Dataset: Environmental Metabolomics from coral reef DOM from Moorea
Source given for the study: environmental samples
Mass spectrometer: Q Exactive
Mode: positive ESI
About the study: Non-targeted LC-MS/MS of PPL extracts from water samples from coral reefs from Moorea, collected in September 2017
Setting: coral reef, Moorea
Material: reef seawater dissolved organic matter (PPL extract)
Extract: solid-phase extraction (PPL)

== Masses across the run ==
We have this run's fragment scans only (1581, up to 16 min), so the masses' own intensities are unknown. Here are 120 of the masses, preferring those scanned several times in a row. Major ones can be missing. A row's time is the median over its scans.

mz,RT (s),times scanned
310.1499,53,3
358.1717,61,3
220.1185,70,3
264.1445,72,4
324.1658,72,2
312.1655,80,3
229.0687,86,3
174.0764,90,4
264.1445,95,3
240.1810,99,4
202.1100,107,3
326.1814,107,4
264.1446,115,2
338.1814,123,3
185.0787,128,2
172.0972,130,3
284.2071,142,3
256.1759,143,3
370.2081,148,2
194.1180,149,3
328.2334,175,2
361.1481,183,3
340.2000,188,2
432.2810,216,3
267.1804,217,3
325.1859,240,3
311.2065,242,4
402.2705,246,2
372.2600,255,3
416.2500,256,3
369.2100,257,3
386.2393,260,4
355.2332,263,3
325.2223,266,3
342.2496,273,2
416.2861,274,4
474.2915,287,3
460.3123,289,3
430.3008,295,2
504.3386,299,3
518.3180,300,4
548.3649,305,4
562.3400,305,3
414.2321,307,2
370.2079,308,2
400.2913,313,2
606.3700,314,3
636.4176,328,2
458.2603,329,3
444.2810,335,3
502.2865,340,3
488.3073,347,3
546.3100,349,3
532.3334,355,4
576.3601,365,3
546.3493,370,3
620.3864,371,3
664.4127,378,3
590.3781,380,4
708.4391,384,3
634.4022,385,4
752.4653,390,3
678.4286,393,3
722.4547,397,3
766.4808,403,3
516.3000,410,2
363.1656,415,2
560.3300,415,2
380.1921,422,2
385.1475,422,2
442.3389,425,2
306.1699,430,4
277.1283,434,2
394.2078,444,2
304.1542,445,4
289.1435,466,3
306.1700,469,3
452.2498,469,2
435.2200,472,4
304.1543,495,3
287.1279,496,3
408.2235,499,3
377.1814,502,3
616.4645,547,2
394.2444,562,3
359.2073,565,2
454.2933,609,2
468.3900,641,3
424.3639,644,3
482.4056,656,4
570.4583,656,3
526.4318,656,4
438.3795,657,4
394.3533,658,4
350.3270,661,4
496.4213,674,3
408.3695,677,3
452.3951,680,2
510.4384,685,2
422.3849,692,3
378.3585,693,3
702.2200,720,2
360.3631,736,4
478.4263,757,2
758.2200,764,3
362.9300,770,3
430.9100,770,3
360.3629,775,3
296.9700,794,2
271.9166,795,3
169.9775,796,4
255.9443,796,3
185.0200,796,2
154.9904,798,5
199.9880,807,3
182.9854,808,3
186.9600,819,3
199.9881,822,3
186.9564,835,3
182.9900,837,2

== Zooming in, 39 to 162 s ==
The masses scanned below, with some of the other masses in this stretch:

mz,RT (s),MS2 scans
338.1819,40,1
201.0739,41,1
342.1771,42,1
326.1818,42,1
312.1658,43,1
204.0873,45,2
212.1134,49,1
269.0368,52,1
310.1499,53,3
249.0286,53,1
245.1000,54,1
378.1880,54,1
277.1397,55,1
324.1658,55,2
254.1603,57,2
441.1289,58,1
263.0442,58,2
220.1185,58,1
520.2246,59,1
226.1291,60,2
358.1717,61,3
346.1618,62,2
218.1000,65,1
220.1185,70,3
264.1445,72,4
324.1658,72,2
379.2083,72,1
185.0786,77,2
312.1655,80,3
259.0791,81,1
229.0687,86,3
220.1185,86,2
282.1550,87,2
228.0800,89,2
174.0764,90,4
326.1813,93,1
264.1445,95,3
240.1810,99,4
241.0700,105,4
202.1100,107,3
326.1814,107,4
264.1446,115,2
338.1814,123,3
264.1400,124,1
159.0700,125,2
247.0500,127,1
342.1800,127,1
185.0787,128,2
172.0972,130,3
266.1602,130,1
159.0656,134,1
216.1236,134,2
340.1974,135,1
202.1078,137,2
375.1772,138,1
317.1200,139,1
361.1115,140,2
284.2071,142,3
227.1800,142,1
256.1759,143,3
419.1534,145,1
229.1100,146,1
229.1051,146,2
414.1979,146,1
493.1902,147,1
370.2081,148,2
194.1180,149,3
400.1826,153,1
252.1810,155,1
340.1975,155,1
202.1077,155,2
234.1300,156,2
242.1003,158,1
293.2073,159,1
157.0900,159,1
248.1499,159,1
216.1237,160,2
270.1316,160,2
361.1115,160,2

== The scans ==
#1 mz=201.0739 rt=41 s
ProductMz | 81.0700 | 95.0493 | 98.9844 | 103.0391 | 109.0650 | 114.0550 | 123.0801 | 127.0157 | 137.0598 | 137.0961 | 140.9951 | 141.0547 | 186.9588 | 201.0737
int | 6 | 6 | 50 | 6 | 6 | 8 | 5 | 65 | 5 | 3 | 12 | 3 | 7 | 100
Tentative composition C7H14NaO5+. This scan alone may not settle the call.

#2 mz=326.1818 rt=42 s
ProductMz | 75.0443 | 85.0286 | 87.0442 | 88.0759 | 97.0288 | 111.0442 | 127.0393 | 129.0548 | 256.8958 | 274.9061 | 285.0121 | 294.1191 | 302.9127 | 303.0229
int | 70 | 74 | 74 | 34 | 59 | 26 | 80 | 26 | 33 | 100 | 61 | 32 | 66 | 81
Fragments with one fitting formula: 111.0442 C6H7O2+, 97.0288 C5H5O2+, 88.0759 C4H10NO+, 87.0442 C4H7O2+, 85.0286 C4H5O2+, 75.0443 C3H7O2+. No confident formula. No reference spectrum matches.

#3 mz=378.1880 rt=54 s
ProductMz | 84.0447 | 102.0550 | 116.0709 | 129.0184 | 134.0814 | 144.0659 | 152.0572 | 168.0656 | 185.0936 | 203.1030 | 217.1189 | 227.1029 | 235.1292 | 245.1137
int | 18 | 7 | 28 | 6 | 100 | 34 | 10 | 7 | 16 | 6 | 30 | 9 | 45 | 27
Fragments with one fitting formula: 168.0656 C8H10NO3+, 144.0659 C6H10NO3+, 134.0814 C5H12NO3+, 129.0184 C5H5O4+, 116.0709 C5H10NO2+, 102.0550 C4H8NO2+, 84.0447 C4H6NO+. Commonly read as 84.0447 (glutamate or glutamine fragment), though other structures fit. Tentative formulas, best first: C15H28N3O8+, score 0.15. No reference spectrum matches.

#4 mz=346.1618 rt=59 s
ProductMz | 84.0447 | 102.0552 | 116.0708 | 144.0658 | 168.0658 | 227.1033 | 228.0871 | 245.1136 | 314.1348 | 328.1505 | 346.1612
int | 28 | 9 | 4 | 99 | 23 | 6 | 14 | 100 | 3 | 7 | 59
Tentative composition C14H24N3O7+. (p = 0.71).
Peak formulas, by exact mass: 84.0447: C4H6NO+; 102.0552: C4H8NO2+; 144.0658: C6H10NO3+; 168.0658: C8H10NO3+; 227.1033: C10H15N2O4+; 228.0871: C10H14NO5+; 245.1136: C10H17N2O5+; 328.1505: C14H22N3O6+ loss of H2O; 346.1612: C14H24N3O7+ precursor

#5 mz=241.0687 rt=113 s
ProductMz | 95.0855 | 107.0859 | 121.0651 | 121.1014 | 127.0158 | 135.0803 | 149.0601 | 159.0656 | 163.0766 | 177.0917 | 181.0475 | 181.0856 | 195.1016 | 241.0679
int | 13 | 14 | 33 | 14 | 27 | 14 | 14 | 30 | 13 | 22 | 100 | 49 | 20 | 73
[M+Na]+ of C9H14O6; probably triacetin, CC(=O)OCC(COC(C)=O)OC(C)=O or a near isomer. (p = 0.80).
Structure candidates for C9H14O6 [M+Na]+, most likely first: triacetin, CC(=O)OCC(COC(C)=O)OC(C)=O: 33%; something else: 67%
Peak formulas, by exact mass: 95.0855: C7H11+; 121.0651: C8H9O+; 149.0601: C9H9O2+; 159.0656: C7H11O4+ loss of C2H3NaO2; 181.0475: C7H10NaO4+ loss of C2H4O2; 241.0679: C9H14NaO6+ precursor

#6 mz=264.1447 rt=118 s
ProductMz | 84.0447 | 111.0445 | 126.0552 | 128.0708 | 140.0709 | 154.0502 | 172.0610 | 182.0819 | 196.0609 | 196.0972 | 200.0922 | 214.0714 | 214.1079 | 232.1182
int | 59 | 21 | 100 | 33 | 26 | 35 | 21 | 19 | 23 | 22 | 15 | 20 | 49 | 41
C11H22NO6+; most likely C11H21NO6 as [M+H]+. No structure assigned. (p = 0.84).
Peak formulas, by exact mass: 84.0447: C4H6NO+; 111.0445: C6H7O2+; 126.0552: C6H8NO2+; 128.0708: C6H10NO2+; 140.0709: C7H10NO2+; 182.0819: C9H12NO3+; 196.0972: C10H14NO3+; 200.0922: C9H14NO4+; 214.1079: C10H16NO4+; 232.1182: C10H18NO5+ loss of CH4O

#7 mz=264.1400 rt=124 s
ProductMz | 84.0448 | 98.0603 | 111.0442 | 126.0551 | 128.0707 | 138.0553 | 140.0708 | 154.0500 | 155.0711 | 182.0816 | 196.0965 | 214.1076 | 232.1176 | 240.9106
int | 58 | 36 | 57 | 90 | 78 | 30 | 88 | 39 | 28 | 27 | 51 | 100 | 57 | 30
Fragments with one fitting formula: 98.0603 C5H8NO+, 84.0448 C4H6NO+. Commonly read as 84.0448 (glutamate or glutamine fragment), though other structures fit. No confident formula. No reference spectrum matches.

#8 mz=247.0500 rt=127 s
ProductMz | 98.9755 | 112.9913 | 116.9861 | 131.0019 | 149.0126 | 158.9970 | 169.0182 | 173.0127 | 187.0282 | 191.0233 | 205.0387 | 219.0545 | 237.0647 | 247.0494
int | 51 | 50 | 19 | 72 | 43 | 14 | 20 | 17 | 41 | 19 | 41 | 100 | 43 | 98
Probably not a sample metabolite as such: calcium adduct ion, CaC9H14NO3Na+. (p = 0.69)

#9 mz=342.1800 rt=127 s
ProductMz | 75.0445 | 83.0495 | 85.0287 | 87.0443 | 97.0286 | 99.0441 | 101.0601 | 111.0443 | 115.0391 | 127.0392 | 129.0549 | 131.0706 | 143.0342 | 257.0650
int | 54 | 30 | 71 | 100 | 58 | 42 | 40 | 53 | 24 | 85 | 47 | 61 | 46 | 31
Fragments with one fitting formula: 131.0706 C6H11O3+, 129.0549 C6H9O3+, 127.0392 C6H7O3+, 115.0391 C5H7O3+, 111.0443 C6H7O2+, 101.0601 C5H9O2+, 99.0441 C5H7O2+, 97.0286 C5H5O2+, 87.0443 C4H7O2+, 85.0287 C4H5O2+, 83.0495 C5H7O+, 75.0445 C3H7O2+. No confident formula. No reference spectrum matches.

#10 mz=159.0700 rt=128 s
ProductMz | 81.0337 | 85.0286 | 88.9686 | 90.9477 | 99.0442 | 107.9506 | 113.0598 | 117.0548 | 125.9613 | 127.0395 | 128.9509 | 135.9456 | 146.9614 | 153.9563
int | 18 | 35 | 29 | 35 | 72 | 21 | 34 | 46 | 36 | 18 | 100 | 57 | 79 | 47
Likely inorganic or metal-containing ion. This scan alone may not settle the call. (p = 0.78)

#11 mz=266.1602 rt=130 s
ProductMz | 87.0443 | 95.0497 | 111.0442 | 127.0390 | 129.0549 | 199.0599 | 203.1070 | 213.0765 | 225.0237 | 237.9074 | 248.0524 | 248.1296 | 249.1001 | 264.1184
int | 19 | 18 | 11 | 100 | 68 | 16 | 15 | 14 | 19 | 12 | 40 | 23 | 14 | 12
Tentative composition C11H24NO6+. Another ion of the same compound would help confirm this. (p = 0.62).
Peak formulas, by exact mass: 87.0443: C4H7O2+; 95.0497: C6H7O+; 111.0442: C6H7O2+; 127.0390: C6H7O3+; 129.0549: C6H9O3+

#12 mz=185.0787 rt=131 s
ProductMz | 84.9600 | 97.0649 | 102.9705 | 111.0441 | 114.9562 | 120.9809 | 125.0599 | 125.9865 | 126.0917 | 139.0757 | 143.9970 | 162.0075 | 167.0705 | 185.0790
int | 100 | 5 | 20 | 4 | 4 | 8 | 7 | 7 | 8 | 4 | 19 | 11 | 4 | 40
Tentative composition C7H14NaO4+. This spectrum alone may not be enough to confirm it. Some main peaks are unassigned, so the spectrum may be mixed.

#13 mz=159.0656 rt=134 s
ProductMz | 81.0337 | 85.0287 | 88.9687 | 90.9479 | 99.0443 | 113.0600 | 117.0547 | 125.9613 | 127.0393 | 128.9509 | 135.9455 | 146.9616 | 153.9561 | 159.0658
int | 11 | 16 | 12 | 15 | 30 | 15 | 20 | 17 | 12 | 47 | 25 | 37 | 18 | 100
C7H11O4+; most likely C7H10O4 as [M+H]+. No structure assigned.

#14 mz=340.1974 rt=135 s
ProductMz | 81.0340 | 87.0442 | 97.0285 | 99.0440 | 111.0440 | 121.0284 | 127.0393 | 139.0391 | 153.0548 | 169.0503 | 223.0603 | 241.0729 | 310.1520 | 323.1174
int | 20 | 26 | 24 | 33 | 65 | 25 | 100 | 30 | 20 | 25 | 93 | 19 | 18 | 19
Tentative composition C14H30NO8+. Another ion of the same compound would help confirm this. (p = 0.66).
Peak formulas, by exact mass: 81.0340: C5H5O+; 87.0442: C4H7O2+; 97.0285: C5H5O2+; 99.0440: C5H7O2+; 111.0440: C6H7O2+; 121.0284: C7H5O2+; 127.0393: C6H7O3+; 139.0391: C7H7O3+; 153.0548: C8H9O3+; 169.0503: C8H9O4+

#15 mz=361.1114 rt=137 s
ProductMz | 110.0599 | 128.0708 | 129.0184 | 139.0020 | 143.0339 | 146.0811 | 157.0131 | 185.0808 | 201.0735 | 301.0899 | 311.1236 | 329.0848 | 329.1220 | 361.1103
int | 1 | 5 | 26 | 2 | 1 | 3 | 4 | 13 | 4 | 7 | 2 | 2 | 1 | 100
C13H22NaO10+; most likely C13H22O10 as [M+Na]+. No structure assigned. Another ion of the same compound would help confirm this. (p = 0.78).
Peak formulas, by exact mass: 129.0184: C5H5O4+; 143.0339: C6H7O4+; 157.0131: C6H5O5+; 185.0808: C9H13O4+; 201.0735: C7H14NaO5+; 301.0899: C11H18NaO8+ loss of C2H4O2; 329.0848: C12H18NaO9+ loss of CH4O; 361.1103: C13H22NaO10+ precursor

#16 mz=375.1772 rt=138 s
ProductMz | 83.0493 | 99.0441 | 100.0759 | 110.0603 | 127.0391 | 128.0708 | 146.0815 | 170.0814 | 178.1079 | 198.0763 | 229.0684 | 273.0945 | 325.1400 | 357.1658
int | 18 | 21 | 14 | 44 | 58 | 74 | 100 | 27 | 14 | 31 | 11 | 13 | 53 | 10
C16H27N2O8+; most likely C16H26N2O8 as [M+H]+. No structure assigned. (p = 0.85).
Peak formulas, by exact mass: 83.0493: C5H7O+; 99.0441: C5H7O2+; 100.0759: C5H10NO+; 110.0603: C6H8NO+; 127.0391: C6H7O3+; 128.0708: C6H10NO2+; 146.0815: C6H12NO3+; 170.0814: C8H12NO3+; 178.1079: C7H16NO4+; 198.0763: C9H12NO4+; 325.1400: C15H21N2O6+; 357.1658: C16H25N2O7+ loss of H2O

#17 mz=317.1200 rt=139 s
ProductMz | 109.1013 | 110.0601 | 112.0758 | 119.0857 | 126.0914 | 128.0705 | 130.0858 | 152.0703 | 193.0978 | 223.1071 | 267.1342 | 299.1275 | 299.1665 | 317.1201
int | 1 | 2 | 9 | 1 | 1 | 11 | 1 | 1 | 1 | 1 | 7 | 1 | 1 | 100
Fragments with one fitting formula: 128.0705 C6H10NO2+, 119.0857 C9H11+, 112.0758 C6H10NO+, 110.0601 C6H8NO+, 109.1013 C8H13+. No confident formula. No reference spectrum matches.

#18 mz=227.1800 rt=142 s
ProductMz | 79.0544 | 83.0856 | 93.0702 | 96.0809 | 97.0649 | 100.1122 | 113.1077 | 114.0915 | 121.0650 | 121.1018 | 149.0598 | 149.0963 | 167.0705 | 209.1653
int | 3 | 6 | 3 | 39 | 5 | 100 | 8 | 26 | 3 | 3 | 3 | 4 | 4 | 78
Fragments with one fitting formula: 83.0856 C6H11+. No confident formula. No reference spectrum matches.

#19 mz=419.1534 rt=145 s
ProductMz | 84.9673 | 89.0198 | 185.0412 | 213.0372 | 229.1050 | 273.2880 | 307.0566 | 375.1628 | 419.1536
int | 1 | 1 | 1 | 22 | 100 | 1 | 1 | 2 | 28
C16H28NaO11+; most likely C16H28O11 as [M+Na]+. No structure assigned. (p = 0.80).
Peak formulas, by exact mass: 213.0372: C7H10NaO6+; 229.1050: C9H18NaO5+; 419.1536: C16H28NaO11+ precursor

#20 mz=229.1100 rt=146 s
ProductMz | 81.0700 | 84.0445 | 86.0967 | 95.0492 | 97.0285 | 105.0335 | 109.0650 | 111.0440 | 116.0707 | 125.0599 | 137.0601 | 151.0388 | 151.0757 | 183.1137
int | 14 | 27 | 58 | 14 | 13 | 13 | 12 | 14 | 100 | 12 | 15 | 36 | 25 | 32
Fragments with one fitting formula: 109.0650 C7H9O+, 95.0492 C6H7O+, 86.0967 C5H12N+, 84.0445 C4H6NO+, 81.0700 C6H9+. Commonly read as 86.0967 (leucine or isoleucine immonium), 84.0445 (glutamate or glutamine fragment), though other structures fit. No confident formula. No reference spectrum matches.

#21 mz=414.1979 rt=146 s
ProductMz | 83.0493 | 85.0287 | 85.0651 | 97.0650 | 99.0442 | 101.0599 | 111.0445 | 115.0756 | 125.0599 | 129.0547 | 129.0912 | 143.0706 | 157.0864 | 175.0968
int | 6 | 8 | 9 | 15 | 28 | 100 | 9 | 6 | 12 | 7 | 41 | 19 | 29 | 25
Comes out with scan 19, and together they fit one molecule, C16H28O11, as [M+Na]+ there and [M+NH4]+ here. That would make the ion C16H32NO11+.
Peak formulas, by exact mass: 83.0493: C5H7O+; 85.0287: C4H5O2+; 85.0651: C5H9O+; 97.0650: C6H9O+; 99.0442: C5H7O2+; 101.0599: C5H9O2+; 111.0445: C6H7O2+; 115.0756: C6H11O2+; 125.0599: C7H9O2+; 129.0547: C6H9O3+; 129.0912: C7H13O2+; 143.0706: C7H11O3+; 157.0864: C8H13O3+; 175.0968: C8H15O4+

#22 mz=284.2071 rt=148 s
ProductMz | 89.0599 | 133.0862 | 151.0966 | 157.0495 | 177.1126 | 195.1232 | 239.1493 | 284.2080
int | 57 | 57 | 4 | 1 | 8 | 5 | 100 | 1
Tentatively 3,6,9,12,15-Pentaoxaheptadecan-1-ol, CCOCCOCCOCCOCCOCCO (C12H26O6, [M+NH4]+). (p = 0.55). Class: Organooxygen compounds.
Structure candidates for C12H26O6 [M+NH4]+, most likely first: 3,6,9,12,15-Pentaoxaheptadecan-1-ol, CCOCCOCCOCCOCCOCCO: 55%; something else: 45%
Peak formulas, by exact mass: 89.0599: C4H9O2+; 151.0966: C6H15O4+; 195.1232: C8H19O5+ loss of C4H11NO; 239.1493: C10H23O6+ loss of C2H7N; 284.2080: C12H30NO6+ precursor

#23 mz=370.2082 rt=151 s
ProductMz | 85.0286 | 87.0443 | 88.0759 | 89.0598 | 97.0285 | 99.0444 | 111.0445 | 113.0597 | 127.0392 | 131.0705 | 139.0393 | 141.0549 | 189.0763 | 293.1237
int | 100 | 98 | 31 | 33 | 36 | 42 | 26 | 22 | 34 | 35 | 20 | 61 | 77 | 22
Tentative composition C15H32NO9+. (p = 0.80).
Peak formulas, by exact mass: 85.0286: C4H5O2+; 87.0443: C4H7O2+; 89.0598: C4H9O2+; 97.0285: C5H5O2+; 99.0444: C5H7O2+; 111.0445: C6H7O2+; 113.0597: C6H9O2+; 127.0392: C6H7O3+; 131.0705: C6H11O3+; 139.0393: C7H7O3+; 141.0549: C7H9O3+; 189.0763: C8H13O5+; 293.1237: C12H21O8+

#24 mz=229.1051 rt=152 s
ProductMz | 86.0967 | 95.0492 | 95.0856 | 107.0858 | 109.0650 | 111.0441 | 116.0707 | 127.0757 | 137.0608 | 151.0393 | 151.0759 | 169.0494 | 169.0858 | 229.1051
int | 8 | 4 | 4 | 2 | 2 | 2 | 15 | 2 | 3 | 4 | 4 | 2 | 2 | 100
Fragments with one fitting formula: 111.0441 C6H7O2+, 95.0856 C7H11+, 95.0492 C6H7O+, 86.0967 C5H12N+. Commonly read as 86.0967 (leucine or isoleucine immonium), though other structures fit. No confident formula. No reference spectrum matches.

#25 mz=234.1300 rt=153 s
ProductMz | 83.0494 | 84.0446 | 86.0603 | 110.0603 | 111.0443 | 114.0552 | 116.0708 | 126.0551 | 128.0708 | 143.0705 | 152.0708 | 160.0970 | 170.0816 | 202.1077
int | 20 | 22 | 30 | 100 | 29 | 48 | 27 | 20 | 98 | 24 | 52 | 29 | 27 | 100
No confident formula. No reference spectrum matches.

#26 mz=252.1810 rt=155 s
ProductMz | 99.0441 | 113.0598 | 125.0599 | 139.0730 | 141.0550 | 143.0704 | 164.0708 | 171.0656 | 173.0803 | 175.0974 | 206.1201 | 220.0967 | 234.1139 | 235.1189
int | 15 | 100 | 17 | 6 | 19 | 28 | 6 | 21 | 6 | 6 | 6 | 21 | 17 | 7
Tentative formulas, best first: C11H26NO5+, score 0.11. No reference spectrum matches.

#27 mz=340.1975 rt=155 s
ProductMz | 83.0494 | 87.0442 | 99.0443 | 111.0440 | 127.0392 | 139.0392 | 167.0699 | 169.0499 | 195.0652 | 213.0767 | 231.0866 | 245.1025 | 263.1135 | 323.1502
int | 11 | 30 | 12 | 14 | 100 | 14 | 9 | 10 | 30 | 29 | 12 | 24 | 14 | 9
C14H30NO8+; most likely C14H26O8 as [M+NH4]+. No structure assigned. (p = 0.88).
Peak formulas, by exact mass: 83.0494: C5H7O+; 87.0442: C4H7O2+; 99.0443: C5H7O2+; 111.0440: C6H7O2+; 127.0392: C6H7O3+; 139.0392: C7H7O3+; 167.0699: C9H11O3+; 169.0499: C8H9O4+; 245.1025: C11H17O6+; 263.1135: C11H19O7+

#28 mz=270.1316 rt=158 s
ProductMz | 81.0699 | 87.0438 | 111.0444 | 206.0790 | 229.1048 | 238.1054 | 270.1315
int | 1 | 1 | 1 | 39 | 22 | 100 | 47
Tentative composition C11H21NNaO5+. (p = 0.62).
Peak formulas, by exact mass: 229.1048: C9H18NaO5+ loss of C2H3N; 238.1054: C10H17NNaO4+ loss of CH4O; 270.1315: C11H21NNaO5+ precursor

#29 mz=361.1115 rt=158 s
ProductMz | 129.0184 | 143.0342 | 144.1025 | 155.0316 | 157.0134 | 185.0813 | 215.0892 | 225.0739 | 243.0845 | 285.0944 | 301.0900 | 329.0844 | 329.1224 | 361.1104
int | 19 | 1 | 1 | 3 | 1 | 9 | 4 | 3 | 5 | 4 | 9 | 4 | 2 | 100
C13H22NaO10+; most likely C13H22O10 as [M+Na]+. No structure assigned. This scan alone may not settle the call. (p = 0.86).
Peak formulas, by exact mass: 129.0184: C5H5O4+; 143.0342: C6H7O4+; 155.0316: C5H8NaO4+; 157.0134: C6H5O5+; 185.0813: C9H13O4+; 215.0892: C8H16NaO5+; 225.0739: C9H14NaO5+; 243.0845: C9H16NaO6+; 285.0944: C11H18NaO7+ loss of C2H4O3; 301.0900: C11H18NaO8+ loss of C2H4O2; 329.0844: C12H18NaO9+ loss of CH4O; 361.1104: C13H22NaO10+ precursor

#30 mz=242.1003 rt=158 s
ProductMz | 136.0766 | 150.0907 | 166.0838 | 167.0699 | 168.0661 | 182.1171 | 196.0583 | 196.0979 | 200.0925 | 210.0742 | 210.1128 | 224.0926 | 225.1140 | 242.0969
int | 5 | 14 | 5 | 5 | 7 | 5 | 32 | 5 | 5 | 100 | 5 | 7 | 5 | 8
Tentative composition C9H17NNaO5+. (p = 0.66).
Peak formulas, by exact mass: 136.0766: C8H10NO+; 150.0907: C9H12NO+; 166.0838: C7H13NNaO2+ loss of C2H4O3; 167.0699: C9H11O3+; 168.0661: C8H10NO3+; 196.0583: C7H11NNaO4+ loss of C2H6O; 200.0925: C9H14NO4+; 210.0742: C8H13NNaO4+ loss of CH4O

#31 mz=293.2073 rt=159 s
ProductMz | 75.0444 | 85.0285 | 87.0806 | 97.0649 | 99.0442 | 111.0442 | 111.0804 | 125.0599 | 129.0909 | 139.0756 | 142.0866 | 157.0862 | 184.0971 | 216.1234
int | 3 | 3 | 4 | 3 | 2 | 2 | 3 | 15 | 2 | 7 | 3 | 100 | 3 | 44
Fragments with one fitting formula: 157.0862 C8H13O3+. Tentative formulas, best first: C13H29N2O5+, score 0.46. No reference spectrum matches.

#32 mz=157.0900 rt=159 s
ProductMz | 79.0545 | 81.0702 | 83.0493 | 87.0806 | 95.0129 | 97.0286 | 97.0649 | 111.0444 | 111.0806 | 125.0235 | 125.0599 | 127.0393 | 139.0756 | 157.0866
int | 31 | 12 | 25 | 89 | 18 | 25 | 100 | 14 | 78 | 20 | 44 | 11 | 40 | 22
No confident formula. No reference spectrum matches.

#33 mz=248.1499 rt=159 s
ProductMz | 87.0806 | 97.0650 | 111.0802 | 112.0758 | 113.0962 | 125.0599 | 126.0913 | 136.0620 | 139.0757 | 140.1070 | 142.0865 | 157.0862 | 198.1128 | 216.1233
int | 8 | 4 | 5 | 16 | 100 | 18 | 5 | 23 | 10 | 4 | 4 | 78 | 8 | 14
Tentative composition C11H22NO5+. This scan alone may not settle the call. (p = 0.66).
Peak formulas, by exact mass: 87.0806: C5H11O+; 97.0650: C6H9O+; 111.0802: C7H11O+; 112.0758: C6H10NO+; 113.0962: C7H13O+; 125.0599: C7H9O2+; 126.0913: C7H12NO+; 139.0757: C8H11O2+; 140.1070: C8H14NO+; 142.0865: C7H12NO2+; 157.0862: C8H13O3+ loss of C3H9NO2; 198.1128: C10H16NO3+; 216.1233: C10H18NO4+ loss of CH4O

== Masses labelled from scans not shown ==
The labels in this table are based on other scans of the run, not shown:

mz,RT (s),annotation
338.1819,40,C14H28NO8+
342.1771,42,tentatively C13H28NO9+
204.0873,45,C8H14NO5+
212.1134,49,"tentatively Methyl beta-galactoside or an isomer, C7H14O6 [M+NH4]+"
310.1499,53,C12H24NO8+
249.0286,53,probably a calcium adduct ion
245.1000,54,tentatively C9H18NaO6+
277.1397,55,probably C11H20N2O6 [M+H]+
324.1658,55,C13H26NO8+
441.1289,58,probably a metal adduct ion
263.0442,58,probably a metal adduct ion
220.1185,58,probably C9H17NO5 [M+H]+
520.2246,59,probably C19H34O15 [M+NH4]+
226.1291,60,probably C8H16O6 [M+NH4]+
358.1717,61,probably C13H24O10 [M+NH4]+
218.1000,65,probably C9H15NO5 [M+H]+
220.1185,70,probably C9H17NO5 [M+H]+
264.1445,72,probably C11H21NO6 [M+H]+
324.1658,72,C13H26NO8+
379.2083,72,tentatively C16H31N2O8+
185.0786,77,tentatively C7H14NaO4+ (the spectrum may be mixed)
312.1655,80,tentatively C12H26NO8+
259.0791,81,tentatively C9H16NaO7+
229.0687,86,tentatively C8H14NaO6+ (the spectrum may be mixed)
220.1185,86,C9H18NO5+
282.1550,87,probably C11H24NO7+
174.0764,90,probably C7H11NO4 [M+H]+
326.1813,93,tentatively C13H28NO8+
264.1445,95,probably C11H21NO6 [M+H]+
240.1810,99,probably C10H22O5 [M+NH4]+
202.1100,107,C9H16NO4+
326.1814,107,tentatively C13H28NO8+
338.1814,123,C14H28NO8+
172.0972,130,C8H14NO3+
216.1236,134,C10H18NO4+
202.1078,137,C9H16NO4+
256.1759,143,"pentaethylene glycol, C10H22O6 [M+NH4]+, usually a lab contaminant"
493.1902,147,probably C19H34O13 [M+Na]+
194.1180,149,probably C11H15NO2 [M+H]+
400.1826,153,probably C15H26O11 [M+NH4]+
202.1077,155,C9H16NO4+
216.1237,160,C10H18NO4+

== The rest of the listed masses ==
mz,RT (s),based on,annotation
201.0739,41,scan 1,tentatively C7H14NaO5+
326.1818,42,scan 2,unknown
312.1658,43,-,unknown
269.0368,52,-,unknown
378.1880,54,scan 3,unknown
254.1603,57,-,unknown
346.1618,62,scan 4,tentatively C14H24N3O7+
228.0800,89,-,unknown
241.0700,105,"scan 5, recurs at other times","likely triacetin or an isomer, C9H14O6 [M+Na]+ (perhaps background, or a peak's tail)"
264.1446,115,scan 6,probably C11H21NO6 [M+H]+
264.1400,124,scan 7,unknown
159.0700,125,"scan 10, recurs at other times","probably an inorganic or metal-containing ion (perhaps background, or a peak's tail)"
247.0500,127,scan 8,probably a calcium adduct ion
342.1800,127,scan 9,unknown
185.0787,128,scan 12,tentatively C7H14NaO4+ (the spectrum may be mixed)
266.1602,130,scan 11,tentatively C11H24NO6+
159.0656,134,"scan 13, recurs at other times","probably C7H10O4 [M+H]+ (perhaps background, or a peak's tail)"
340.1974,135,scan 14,tentatively C14H30NO8+
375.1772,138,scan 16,probably C16H26N2O8 [M+H]+
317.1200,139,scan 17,unknown
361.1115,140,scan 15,probably C13H22O10 [M+Na]+
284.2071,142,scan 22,"tentatively 3,6,9,12,15-Pentaoxaheptadecan-1-ol, C12H26O6 [M+NH4]+, usually a lab contaminant"
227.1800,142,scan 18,unknown
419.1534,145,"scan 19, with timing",probably [M+Na]+ of the molecule that gives 414.1979 (C16H28O11)
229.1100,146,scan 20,unknown
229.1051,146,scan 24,unknown
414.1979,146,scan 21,probably C16H28O11 [M+NH4]+
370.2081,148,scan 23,tentatively C15H32NO9+
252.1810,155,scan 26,unknown
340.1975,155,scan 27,probably C14H26O8 [M+NH4]+
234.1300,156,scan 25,unknown
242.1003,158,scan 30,tentatively C9H17NNaO5+
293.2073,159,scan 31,unknown
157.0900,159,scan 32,unknown
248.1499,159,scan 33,tentatively C11H22NO5+
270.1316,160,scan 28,tentatively C11H21NNaO5+
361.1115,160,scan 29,probably C13H22O10 [M+Na]+

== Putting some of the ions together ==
- At 146 s, 2 masses probably come from one molecule, C16H28O11: 414.1979 [M+NH4]+ and 419.1534 [M+Na]+.